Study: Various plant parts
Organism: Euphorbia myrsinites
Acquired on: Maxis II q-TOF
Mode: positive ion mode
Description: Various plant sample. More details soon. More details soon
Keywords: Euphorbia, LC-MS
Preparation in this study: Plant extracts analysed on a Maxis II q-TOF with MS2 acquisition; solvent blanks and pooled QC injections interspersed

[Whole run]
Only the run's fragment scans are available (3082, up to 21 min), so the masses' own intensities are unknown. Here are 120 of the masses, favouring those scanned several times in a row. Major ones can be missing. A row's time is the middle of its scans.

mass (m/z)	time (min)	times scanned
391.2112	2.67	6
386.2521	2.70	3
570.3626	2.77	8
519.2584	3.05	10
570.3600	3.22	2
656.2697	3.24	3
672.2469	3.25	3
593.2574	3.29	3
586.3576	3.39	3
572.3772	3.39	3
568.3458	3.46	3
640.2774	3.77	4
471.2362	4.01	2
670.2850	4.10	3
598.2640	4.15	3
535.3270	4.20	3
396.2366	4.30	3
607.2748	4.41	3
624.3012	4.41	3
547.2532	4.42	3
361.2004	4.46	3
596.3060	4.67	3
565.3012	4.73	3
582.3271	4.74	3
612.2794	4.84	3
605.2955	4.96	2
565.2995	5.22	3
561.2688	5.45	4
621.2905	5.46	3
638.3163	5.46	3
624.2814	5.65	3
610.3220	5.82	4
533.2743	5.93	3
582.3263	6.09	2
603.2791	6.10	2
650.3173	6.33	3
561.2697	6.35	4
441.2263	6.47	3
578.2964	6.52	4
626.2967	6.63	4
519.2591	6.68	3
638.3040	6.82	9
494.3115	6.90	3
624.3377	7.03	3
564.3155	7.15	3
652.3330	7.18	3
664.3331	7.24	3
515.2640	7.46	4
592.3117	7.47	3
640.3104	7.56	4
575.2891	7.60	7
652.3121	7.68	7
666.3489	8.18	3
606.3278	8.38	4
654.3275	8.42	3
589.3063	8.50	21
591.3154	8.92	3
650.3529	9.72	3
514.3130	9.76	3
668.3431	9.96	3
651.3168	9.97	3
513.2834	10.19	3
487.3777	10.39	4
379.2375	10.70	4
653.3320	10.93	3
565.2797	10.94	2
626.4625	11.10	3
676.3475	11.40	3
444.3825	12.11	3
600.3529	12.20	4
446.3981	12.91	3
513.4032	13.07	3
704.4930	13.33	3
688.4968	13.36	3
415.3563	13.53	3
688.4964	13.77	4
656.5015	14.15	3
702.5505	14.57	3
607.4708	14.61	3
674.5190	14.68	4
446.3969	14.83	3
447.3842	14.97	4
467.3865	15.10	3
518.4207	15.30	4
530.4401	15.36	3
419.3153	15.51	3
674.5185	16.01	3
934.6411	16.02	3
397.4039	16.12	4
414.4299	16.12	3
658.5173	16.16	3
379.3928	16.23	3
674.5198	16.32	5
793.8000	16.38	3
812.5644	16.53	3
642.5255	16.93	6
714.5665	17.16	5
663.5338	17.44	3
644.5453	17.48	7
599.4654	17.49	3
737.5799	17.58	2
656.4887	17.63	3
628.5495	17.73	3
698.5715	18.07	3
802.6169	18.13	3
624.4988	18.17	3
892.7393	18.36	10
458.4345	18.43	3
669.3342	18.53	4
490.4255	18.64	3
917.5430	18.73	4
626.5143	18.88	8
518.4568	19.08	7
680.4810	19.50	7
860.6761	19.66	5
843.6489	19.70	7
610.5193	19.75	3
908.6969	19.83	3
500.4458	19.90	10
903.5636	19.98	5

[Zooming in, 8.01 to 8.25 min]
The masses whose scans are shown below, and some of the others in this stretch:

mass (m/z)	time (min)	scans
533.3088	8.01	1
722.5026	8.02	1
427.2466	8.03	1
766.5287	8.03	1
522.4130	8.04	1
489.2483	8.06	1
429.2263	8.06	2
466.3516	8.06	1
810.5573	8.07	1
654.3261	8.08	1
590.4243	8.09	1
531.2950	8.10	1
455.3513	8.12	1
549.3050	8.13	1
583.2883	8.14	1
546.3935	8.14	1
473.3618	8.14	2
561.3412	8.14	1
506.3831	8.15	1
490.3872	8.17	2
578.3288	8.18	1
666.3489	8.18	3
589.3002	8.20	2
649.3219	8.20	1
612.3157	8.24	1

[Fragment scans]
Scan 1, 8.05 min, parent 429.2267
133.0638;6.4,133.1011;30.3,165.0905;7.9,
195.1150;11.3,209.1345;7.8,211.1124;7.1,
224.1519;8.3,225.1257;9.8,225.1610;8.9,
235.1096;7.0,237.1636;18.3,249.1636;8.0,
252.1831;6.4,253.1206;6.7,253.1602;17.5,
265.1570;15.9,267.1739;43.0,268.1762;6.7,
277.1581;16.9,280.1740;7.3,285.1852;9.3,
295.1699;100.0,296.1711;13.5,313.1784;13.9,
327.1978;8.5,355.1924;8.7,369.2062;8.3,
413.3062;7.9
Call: Ion formula C25H33O6+; adduct and structure open. (p = 0.97).
Fragment ions:
- 133.0638 C9H9O+
- 165.0905 C10H13O2+
- 195.1150 C15H15+
- 225.1257 C16H17O+
- 235.1096 C17H15O+
- 237.1636 C18H21+
- 249.1636 C19H21+
- 253.1206 C17H17O2+
- 265.1570 C19H21O+
- 267.1739 C19H23O+
- 277.1581 C20H21O+
- 285.1852 C19H25O2+
- 313.1784 C20H25O3+
- 369.2062 C23H29O4+

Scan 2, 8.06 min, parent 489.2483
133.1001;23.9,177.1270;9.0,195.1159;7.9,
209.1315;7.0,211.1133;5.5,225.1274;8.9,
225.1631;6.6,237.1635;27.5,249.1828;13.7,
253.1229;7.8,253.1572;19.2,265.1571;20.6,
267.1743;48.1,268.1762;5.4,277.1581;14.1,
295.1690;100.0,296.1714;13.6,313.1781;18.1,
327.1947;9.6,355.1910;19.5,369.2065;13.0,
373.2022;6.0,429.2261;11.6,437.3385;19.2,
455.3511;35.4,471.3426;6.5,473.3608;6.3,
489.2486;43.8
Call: Ion formula C27H37O8+; adduct and structure open. (p = 0.95).
Fragment ions:
- 177.1270 C12H17O+
- 195.1159 C15H15+
- 209.1315 C16H17+
- 225.1274 C16H17O+
- 225.1631 C17H21+
- 237.1635 C18H21+
- 249.1828 C16H25O2+
- 253.1572 C18H21O+
- 265.1571 C19H21O+
- 267.1743 C19H23O+
- 277.1581 C20H21O+
- 295.1690 C20H23O2+
- 313.1781 C20H25O3+
- 327.1947 C21H27O3+
- 369.2065 C23H29O4+
- 429.2261 C25H33O6+
- 489.2486 C27H37O8+ (precursor)

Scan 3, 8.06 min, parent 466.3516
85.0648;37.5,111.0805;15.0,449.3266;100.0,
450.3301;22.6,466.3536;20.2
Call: Best ion formula, uncertain: C27H48NO5+. This scan alone may not settle the call. (p = 0.71).
Fragment ions:
- 85.0648 C5H9O+
- 111.0805 C7H11O+
- 449.3266 C27H45O5+
- 466.3536 C27H48NO5+ (precursor)

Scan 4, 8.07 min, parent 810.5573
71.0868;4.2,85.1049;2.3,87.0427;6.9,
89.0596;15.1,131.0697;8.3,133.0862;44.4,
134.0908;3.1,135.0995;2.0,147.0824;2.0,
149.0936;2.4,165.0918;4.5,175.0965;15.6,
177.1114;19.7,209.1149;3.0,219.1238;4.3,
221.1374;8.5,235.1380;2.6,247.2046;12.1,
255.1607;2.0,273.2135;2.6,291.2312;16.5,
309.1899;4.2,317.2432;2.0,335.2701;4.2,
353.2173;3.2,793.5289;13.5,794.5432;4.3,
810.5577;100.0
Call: Best ion formula, uncertain: C41H80NO14+. This scan alone may not settle the call. (p = 0.68).
Candidates for C41H76O14 [M+NH4]+, with the chance of each:
- CCCCCCCCCc1ccc(OCCOCCOCCOCCOCCOCCOCCOCCOCCOCCOCCOCCOCCO)cc1 (0.32)
- not listed (0.68)
Fragment ions:
- 87.0427 C4H7O2+
- 89.0596 C4H9O2+
- 131.0697 C6H11O3+
- 175.0965 C8H15O4+
- 177.1114 C8H17O4+
- 221.1374 C10H21O5+
- 247.2046 C17H27O+
- 291.2312 C19H31O2+
- 309.1899 C14H29O7+
- 335.2701 C25H35+
- 793.5289 C41H77O14+
- 810.5577 C41H80NO14+ (precursor)

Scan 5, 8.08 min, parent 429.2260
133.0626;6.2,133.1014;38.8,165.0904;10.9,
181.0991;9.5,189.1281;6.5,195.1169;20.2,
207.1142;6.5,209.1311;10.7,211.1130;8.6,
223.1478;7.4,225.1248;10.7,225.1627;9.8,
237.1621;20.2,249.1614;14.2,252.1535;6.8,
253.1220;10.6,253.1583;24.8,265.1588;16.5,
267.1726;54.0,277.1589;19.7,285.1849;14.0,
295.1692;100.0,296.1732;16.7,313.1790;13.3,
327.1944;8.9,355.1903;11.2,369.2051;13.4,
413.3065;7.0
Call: Ion formula C25H33O6+; adduct and structure open. (p = 0.97).
Fragment ions:
- 165.0904 C10H13O2+
- 195.1169 C15H15+
- 209.1311 C16H17+
- 223.1478 C17H19+
- 225.1627 C17H21+
- 237.1621 C18H21+
- 249.1614 C19H21+
- 253.1220 C17H17O2+
- 253.1583 C18H21O+
- 265.1588 C19H21O+
- 267.1726 C19H23O+
- 277.1589 C20H21O+
- 285.1849 C19H25O2+
- 295.1692 C20H23O2+
- 313.1790 C20H25O3+
- 327.1944 C21H27O3+
- 355.1903 C22H27O4+
- 369.2051 C23H29O4+

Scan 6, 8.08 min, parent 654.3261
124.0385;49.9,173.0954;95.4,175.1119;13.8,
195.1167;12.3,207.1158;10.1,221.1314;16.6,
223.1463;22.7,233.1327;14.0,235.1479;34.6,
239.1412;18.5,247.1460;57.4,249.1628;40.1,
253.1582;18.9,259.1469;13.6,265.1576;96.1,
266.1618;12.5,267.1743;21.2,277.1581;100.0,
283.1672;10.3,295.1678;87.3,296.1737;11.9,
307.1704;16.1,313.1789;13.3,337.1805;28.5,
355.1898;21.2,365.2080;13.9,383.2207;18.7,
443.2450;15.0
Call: Likely formula C36H47NO10 ([M+H]+, ion C36H48NO10+). (p = 0.94). Likely class: Carboxylic acids and derivatives.
Fragment ions:
- 124.0385 C6H6NO2+
- 173.0954 C12H13O+
- 175.1119 C12H15O+
- 195.1167 C15H15+
- 207.1158 C16H15+
- 221.1314 C17H17+
- 223.1463 C17H19+
- 233.1327 C18H17+
- 235.1479 C18H19+
- 239.1412 C17H19O+
- 247.1460 C19H19+
- 249.1628 C19H21+
- 253.1582 C18H21O+
- 259.1469 C20H19+
- 265.1576 C19H21O+
- 267.1743 C19H23O+
- 277.1581 C20H21O+
- 283.1672 C19H23O2+
- 295.1678 C20H23O2+
- 313.1789 C20H25O3+
- 337.1805 C25H23N+•
- 355.1898 C22H27O4+
- 365.2080 C24H29O3+
- 383.2207 C24H31O4+
- 443.2450 C29H33NO3+•

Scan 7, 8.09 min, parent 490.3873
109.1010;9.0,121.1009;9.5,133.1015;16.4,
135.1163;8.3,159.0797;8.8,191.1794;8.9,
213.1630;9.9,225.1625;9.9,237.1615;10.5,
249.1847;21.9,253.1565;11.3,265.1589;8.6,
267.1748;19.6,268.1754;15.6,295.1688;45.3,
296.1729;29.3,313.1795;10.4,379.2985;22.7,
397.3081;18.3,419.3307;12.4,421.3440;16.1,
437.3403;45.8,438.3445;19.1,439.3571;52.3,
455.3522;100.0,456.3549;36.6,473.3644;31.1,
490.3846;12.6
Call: Ion formula C30H52NO4+; adduct and structure open. (p = 0.90).
Fragment ions:
- 109.1010 C8H13+
- 135.1163 C10H15+
- 159.0797 C11H11O+
- 191.1794 C14H23+
- 213.1630 C16H21+
- 225.1625 C17H21+
- 237.1615 C18H21+
- 249.1847 C16H25O2+
- 253.1565 C18H21O+
- 265.1589 C19H21O+
- 379.2985 C27H39O+
- 397.3081 C27H41O2+
- 419.3307 C30H43O+
- 437.3403 C30H45O2+
- 455.3522 C30H47O3+
- 490.3846 C30H52NO4+ (precursor)

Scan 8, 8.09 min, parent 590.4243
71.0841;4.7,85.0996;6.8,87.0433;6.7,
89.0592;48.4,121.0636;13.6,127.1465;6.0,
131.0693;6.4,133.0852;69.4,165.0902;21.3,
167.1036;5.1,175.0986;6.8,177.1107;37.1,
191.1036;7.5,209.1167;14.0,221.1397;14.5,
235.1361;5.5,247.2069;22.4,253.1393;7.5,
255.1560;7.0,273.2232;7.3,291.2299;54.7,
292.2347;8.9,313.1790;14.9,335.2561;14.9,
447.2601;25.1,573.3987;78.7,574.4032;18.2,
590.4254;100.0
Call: Tentatively CCCCCCCCCc1ccc(OCCOCCOCCOCCOCCOCCOCCOCCO)cc1 or a related isomer (C31H56O9, [M+NH4]+). (p = 0.52). Likely class: Phenol ethers.
Candidates for C31H56O9 [M+NH4]+, with the chance of each:
- CCCCCCCCCc1ccc(OCCOCCOCCOCCOCCOCCOCCOCCO)cc1 (0.20)
- CCCCCCC(C)(C)c1ccc(OCCOCCOCCOCCOCCOCCOCCOCCO)cc1 (0.20)
- not listed (0.60)
Fragment ions:
- 87.0433 C4H7O2+
- 121.0636 C8H9O+
- 131.0693 C6H11O3+
- 165.0902 C10H13O2+
- 209.1167 C12H17O3+
- 291.2299 C19H31O2+
- 313.1790 C20H25O3+
- 573.3987 C31H57O9+
- 590.4254 C31H60NO9+ (precursor)

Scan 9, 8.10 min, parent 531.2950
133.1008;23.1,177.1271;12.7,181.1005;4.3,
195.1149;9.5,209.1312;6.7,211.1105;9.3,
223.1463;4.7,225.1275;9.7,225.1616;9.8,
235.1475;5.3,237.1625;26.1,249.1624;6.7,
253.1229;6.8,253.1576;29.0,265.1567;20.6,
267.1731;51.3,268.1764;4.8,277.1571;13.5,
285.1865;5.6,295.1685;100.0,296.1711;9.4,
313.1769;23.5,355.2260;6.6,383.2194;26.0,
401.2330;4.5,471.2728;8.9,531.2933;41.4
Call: Best ion formula, uncertain: C30H43O8+. (p = 0.87).
Fragment ions:
- 177.1271 C12H17O+
- 181.1005 C14H13+
- 195.1149 C15H15+
- 209.1312 C16H17+
- 211.1105 C15H15O+
- 223.1463 C17H19+
- 225.1275 C16H17O+
- 225.1616 C17H21+
- 235.1475 C18H19+
- 237.1625 C18H21+
- 249.1624 C19H21+
- 253.1576 C18H21O+
- 265.1567 C19H21O+
- 267.1731 C19H23O+
- 277.1571 C20H21O+
- 295.1685 C20H23O2+
- 313.1769 C20H25O3+
- 355.2260 C23H31O3+
- 383.2194 C24H31O4+
- 471.2728 C28H39O6+
- 531.2933 C30H43O8+ (precursor)

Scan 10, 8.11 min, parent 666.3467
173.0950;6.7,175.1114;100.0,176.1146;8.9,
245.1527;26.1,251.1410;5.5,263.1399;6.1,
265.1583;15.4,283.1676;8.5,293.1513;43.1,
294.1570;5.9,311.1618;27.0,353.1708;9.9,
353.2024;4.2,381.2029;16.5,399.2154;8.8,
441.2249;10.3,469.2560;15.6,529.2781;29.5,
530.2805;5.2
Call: Best ion formula, uncertain: C34H52NO12+. (p = 0.53).
Fragment ions:
- 173.0950 C12H13O+
- 175.1114 C12H15O+
- 245.1527 C16H21O2+
- 251.1410 C18H19O+
- 265.1583 C19H21O+
- 283.1676 C19H23O2+
- 293.1513 C20H21O2+
- 311.1618 C20H23O3+
- 381.2029 C24H29O4+
- 399.2154 C24H31O5+
- 441.2249 C26H33O6+
- 469.2560 C28H37O6+
- 529.2781 C30H41O8+

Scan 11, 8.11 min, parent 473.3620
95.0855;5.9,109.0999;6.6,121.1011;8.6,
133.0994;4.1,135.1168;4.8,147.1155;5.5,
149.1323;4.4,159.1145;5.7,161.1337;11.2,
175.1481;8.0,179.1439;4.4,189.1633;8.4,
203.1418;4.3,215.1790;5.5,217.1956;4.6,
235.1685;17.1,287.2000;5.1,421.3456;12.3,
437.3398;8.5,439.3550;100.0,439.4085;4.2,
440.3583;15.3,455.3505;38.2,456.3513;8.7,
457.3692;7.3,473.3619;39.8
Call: Ion formula C30H49O4+; adduct and structure open.

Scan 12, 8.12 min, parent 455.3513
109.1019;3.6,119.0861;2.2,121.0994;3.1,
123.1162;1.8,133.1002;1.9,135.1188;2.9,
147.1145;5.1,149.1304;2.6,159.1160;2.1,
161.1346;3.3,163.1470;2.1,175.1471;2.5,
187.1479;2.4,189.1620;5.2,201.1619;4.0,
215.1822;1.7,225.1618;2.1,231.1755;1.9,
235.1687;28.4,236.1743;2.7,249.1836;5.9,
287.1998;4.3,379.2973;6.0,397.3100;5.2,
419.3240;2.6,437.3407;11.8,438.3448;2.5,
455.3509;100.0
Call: Ion formula C30H47O3+; adduct and structure open. (p = 1.00).
Fragment ions:
- 123.1162 C9H15+
- 159.1160 C12H15+
- 163.1470 C12H19+
- 175.1471 C13H19+
- 187.1479 C14H19+
- 189.1620 C14H21+
- 201.1619 C15H21+
- 225.1618 C17H21+
- 235.1687 C15H23O2+
- 249.1836 C16H25O2+
- 287.1998 C19H27O2+
- 379.2973 C27H39O+
- 397.3100 C27H41O2+
- 437.3407 C30H45O2+
- 455.3509 C30H47O3+ (precursor)

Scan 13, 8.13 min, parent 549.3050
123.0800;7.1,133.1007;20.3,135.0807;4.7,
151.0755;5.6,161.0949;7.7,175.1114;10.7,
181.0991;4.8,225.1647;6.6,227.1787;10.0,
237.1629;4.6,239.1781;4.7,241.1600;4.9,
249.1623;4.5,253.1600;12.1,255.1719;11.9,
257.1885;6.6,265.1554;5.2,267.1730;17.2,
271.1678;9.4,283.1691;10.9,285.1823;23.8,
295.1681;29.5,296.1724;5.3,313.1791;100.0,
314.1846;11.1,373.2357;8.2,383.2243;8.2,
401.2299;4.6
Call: Best ion formula, uncertain: C30H45O9+. (p = 0.81).
Fragment ions:
- 123.0800 C8H11O+
- 135.0807 C9H11O+
- 151.0755 C9H11O2+
- 161.0949 C11H13O+
- 175.1114 C12H15O+
- 227.1787 C17H23+
- 237.1629 C18H21+
- 239.1781 C18H23+
- 249.1623 C19H21+
- 255.1719 C18H23O+
- 257.1885 C18H25O+
- 267.1730 C19H23O+
- 271.1678 C18H23O2+
- 283.1691 C19H23O2+
- 285.1823 C19H25O2+
- 295.1681 C20H23O2+
- 313.1791 C20H25O3+
- 373.2357 C23H33O4+
- 383.2243 C17H35O9+
- 401.2299 C24H33O5+

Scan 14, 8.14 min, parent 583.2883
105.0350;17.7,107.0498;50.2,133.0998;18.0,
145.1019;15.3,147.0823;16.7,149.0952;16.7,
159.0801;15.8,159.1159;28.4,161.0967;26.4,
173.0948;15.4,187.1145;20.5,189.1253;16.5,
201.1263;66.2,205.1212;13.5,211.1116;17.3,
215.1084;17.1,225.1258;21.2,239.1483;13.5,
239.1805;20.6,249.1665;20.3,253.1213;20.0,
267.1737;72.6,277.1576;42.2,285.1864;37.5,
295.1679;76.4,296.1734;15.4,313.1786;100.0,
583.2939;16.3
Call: Best ion formula, uncertain: C33H43O9+. (p = 0.87). Likely class: Prenol lipids.
Fragment ions:
- 149.0952 C10H13O+
- 159.0801 C11H11O+
- 159.1159 C12H15+
- 173.0948 C12H13O+
- 201.1263 C14H17O+
- 205.1212 C13H17O2+
- 211.1116 C15H15O+
- 225.1258 C16H17O+
- 239.1483 C10H23O6+
- 253.1213 C17H17O2+
- 267.1737 C19H23O+
- 277.1576 C20H21O+
- 295.1679 C20H23O2+
- 313.1786 C20H25O3+
- 583.2939 C33H43O9+ (precursor)

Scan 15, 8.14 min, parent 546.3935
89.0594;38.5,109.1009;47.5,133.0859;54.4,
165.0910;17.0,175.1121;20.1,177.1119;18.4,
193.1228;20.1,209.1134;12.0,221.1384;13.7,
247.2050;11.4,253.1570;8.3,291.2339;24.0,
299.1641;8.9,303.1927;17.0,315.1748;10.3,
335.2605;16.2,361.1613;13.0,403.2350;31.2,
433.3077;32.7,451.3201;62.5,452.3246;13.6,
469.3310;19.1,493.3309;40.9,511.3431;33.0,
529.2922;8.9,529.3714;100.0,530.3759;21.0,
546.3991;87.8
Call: By mass alone: 165.0910 C10H13O2+, 109.1009 C8H13+, 89.0594 C4H9O2+. Possible markers: 89.0594 (polyethylene glycol unit). No confident formula. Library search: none.

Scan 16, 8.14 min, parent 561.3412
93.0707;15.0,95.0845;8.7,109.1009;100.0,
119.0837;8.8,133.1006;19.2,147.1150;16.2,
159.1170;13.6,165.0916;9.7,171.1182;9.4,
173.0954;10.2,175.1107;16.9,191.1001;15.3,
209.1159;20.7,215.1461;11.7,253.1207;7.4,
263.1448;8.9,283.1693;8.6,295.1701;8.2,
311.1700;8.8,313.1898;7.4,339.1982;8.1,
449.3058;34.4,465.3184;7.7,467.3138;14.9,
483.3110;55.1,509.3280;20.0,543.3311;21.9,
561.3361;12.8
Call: Likely formula C32H48O8 ([M+H]+, ion C32H49O8+). (p = 0.74).
Candidates for C32H48O8 [M+H]+, with the chance of each:
- Cucurbitacin c, CC(=O)OC(C)(C)C=CC(=O)C(C)(O)C1C(O)CC2(C)C3CC=C4C(CCC(O)C4(C)C)C3(CO)C(=O)CC12C (0.21)
- Cucurbitacin q1, CC(=O)OC(C)(C)C=CC(=O)C(C)(O)C1C(O)CC2(C)C3CC=C4C(CC(O)C(O)C4(C)C)C3(C)C(=O)CC12C (0.08)
- not listed (0.71)
Fragment ions:
- 95.0845 C7H11+
- 109.1009 C8H13+
- 159.1170 C12H15+
- 173.0954 C12H13O+
- 175.1107 C12H15O+
- 209.1159 C12H17O3+
- 253.1207 C17H17O2+
- 283.1693 C19H23O2+
- 311.1700 C13H27O8+
- 339.1982 C15H31O8+
- 465.3184 C27H45O6+
- 467.3138 C30H43O4+
- 483.3110 C30H43O5+
- 543.3311 C32H47O7+
- 561.3361 C32H49O8+ (precursor)

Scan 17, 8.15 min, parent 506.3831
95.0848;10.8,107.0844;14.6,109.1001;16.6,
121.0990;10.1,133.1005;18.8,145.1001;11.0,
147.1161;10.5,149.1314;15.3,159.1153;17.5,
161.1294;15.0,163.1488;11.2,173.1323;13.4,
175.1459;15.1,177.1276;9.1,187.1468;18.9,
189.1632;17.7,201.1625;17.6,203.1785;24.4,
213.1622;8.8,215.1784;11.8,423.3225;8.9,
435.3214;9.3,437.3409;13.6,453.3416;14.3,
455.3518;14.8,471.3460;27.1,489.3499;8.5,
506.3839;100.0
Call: Ion formula C30H52NO5+; adduct and structure open. (p = 1.00).
Fragment ions:
- 95.0848 C7H11+
- 107.0844 C8H11+
- 109.1001 C8H13+
- 145.1001 C11H13+
- 147.1161 C11H15+
- 159.1153 C12H15+
- 173.1323 C13H17+
- 177.1276 C12H17O+
- 187.1468 C14H19+
- 189.1632 C14H21+
- 201.1625 C15H21+
- 203.1785 C15H23+
- 213.1622 C16H21+
- 215.1784 C16H23+
- 423.3225 C29H43O2+
- 435.3214 C30H43O2+
- 453.3416 C26H47NO5+•
- 471.3460 C30H47O4+
- 506.3839 C30H52NO5+ (precursor)

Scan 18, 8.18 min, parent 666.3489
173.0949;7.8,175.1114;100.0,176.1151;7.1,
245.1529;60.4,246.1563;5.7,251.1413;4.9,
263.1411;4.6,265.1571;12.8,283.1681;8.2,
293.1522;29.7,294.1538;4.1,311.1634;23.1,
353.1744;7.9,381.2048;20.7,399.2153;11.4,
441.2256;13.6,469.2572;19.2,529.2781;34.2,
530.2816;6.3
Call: Best ion formula, uncertain: C34H52NO12+. (p = 0.53).
Fragment ions:
- 173.0949 C12H13O+
- 175.1114 C12H15O+
- 245.1529 C16H21O2+
- 251.1413 C18H19O+
- 263.1411 C19H19O+
- 265.1571 C19H21O+
- 283.1681 C19H23O2+
- 293.1522 C20H21O2+
- 311.1634 C20H23O3+
- 353.1744 C22H25O4+
- 381.2048 C24H29O4+
- 399.2153 C24H31O5+
- 441.2256 C26H33O6+
- 469.2572 C28H37O6+
- 529.2781 C30H41O8+

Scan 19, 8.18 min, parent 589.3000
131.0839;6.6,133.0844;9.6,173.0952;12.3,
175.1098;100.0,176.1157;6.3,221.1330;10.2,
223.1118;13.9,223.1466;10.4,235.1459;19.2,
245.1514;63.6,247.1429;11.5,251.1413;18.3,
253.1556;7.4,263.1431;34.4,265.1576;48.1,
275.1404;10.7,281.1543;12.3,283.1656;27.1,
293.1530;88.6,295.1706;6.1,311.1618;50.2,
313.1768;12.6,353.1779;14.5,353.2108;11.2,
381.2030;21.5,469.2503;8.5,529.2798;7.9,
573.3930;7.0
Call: Ion formula C32H45O10+; adduct and structure open. (p = 0.98).
Fragment ions:
- 133.0844 C6H13O3+
- 173.0952 C12H13O+
- 223.1118 C16H15O+
- 223.1466 C17H19+
- 235.1459 C18H19+
- 245.1514 C16H21O2+
- 251.1413 C18H19O+
- 263.1431 C19H19O+
- 265.1576 C19H21O+
- 275.1404 C20H19O+
- 293.1530 C20H21O2+
- 311.1618 C20H23O3+
- 313.1768 C20H25O3+
- 353.1779 C15H29O9+
- 353.2108 C23H29O3+
- 381.2030 C24H29O4+
- 529.2798 C30H41O8+

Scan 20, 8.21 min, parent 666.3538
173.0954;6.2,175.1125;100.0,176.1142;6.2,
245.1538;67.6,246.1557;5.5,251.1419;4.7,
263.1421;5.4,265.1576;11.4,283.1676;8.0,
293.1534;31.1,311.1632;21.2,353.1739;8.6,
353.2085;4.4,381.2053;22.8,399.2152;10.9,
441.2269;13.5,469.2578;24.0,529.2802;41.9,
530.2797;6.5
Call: Ion C38H45FN7O3+; neutral C38H44FN7O3, RDBE 20; structure open.
Fragment ions:
- 175.1125 C9H16FO2+
- 311.1632 C20H23O3+

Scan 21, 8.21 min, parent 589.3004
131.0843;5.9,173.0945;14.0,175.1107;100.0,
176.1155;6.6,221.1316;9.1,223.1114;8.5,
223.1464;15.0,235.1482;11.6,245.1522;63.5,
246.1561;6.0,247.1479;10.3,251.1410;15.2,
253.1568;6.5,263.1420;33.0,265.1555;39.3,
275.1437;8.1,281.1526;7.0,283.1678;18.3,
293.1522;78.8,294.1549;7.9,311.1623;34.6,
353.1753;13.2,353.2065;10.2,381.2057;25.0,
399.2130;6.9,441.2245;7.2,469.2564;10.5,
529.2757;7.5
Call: Ion formula C32H45O10+; adduct and structure open. (p = 0.98).
Fragment ions:
- 131.0843 C10H11+
- 173.0945 C12H13O+
- 175.1107 C12H15O+
- 221.1316 C17H17+
- 223.1114 C16H15O+
- 223.1464 C17H19+
- 235.1482 C18H19+
- 245.1522 C16H21O2+
- 247.1479 C19H19+
- 251.1410 C18H19O+
- 253.1568 C18H21O+
- 263.1420 C19H19O+
- 281.1526 C19H21O2+
- 283.1678 C19H23O2+
- 293.1522 C20H21O2+
- 311.1623 C20H23O3+
- 381.2057 C24H29O4+
- 399.2130 C24H31O5+
- 441.2245 C26H33O6+
- 469.2564 C28H37O6+
- 529.2757 C30H41O8+

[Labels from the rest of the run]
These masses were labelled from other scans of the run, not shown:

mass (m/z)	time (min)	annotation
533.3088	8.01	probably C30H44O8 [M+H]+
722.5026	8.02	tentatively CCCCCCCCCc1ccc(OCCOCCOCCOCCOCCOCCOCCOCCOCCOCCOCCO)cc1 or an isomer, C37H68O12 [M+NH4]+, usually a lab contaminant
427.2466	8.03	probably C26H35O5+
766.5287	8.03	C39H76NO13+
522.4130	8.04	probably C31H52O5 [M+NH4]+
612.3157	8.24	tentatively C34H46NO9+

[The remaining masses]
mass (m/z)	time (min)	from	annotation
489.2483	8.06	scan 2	C27H37O8+
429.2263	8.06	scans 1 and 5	C25H33O6+
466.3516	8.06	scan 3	tentatively C27H48NO5+
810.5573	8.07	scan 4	tentatively C41H80NO14+
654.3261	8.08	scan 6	probably C36H47NO10 [M+H]+
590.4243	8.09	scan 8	tentatively CCCCCCCCCc1ccc(OCCOCCOCCOCCOCCOCCOCCOCCO)cc1 or an isomer, C31H56O9 [M+NH4]+, usually a lab contaminant
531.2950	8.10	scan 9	tentatively C30H43O8+
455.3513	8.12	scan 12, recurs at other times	C30H47O3+ (perhaps background, or a peak's tail)
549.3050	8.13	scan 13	tentatively C30H45O9+
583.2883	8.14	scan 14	tentatively C33H43O9+
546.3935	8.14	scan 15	unknown
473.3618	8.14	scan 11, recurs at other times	probably C30H49O4+ (perhaps background, or a peak's tail)
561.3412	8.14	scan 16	probably C32H48O8 [M+H]+
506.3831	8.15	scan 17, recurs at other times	C30H52NO5+ (perhaps background, or a peak's tail)
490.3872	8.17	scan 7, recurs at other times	C30H52NO4+ (perhaps background, or a peak's tail)
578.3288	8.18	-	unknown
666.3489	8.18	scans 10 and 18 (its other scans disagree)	tentatively C34H52NO12+
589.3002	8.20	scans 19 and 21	C32H45O10+
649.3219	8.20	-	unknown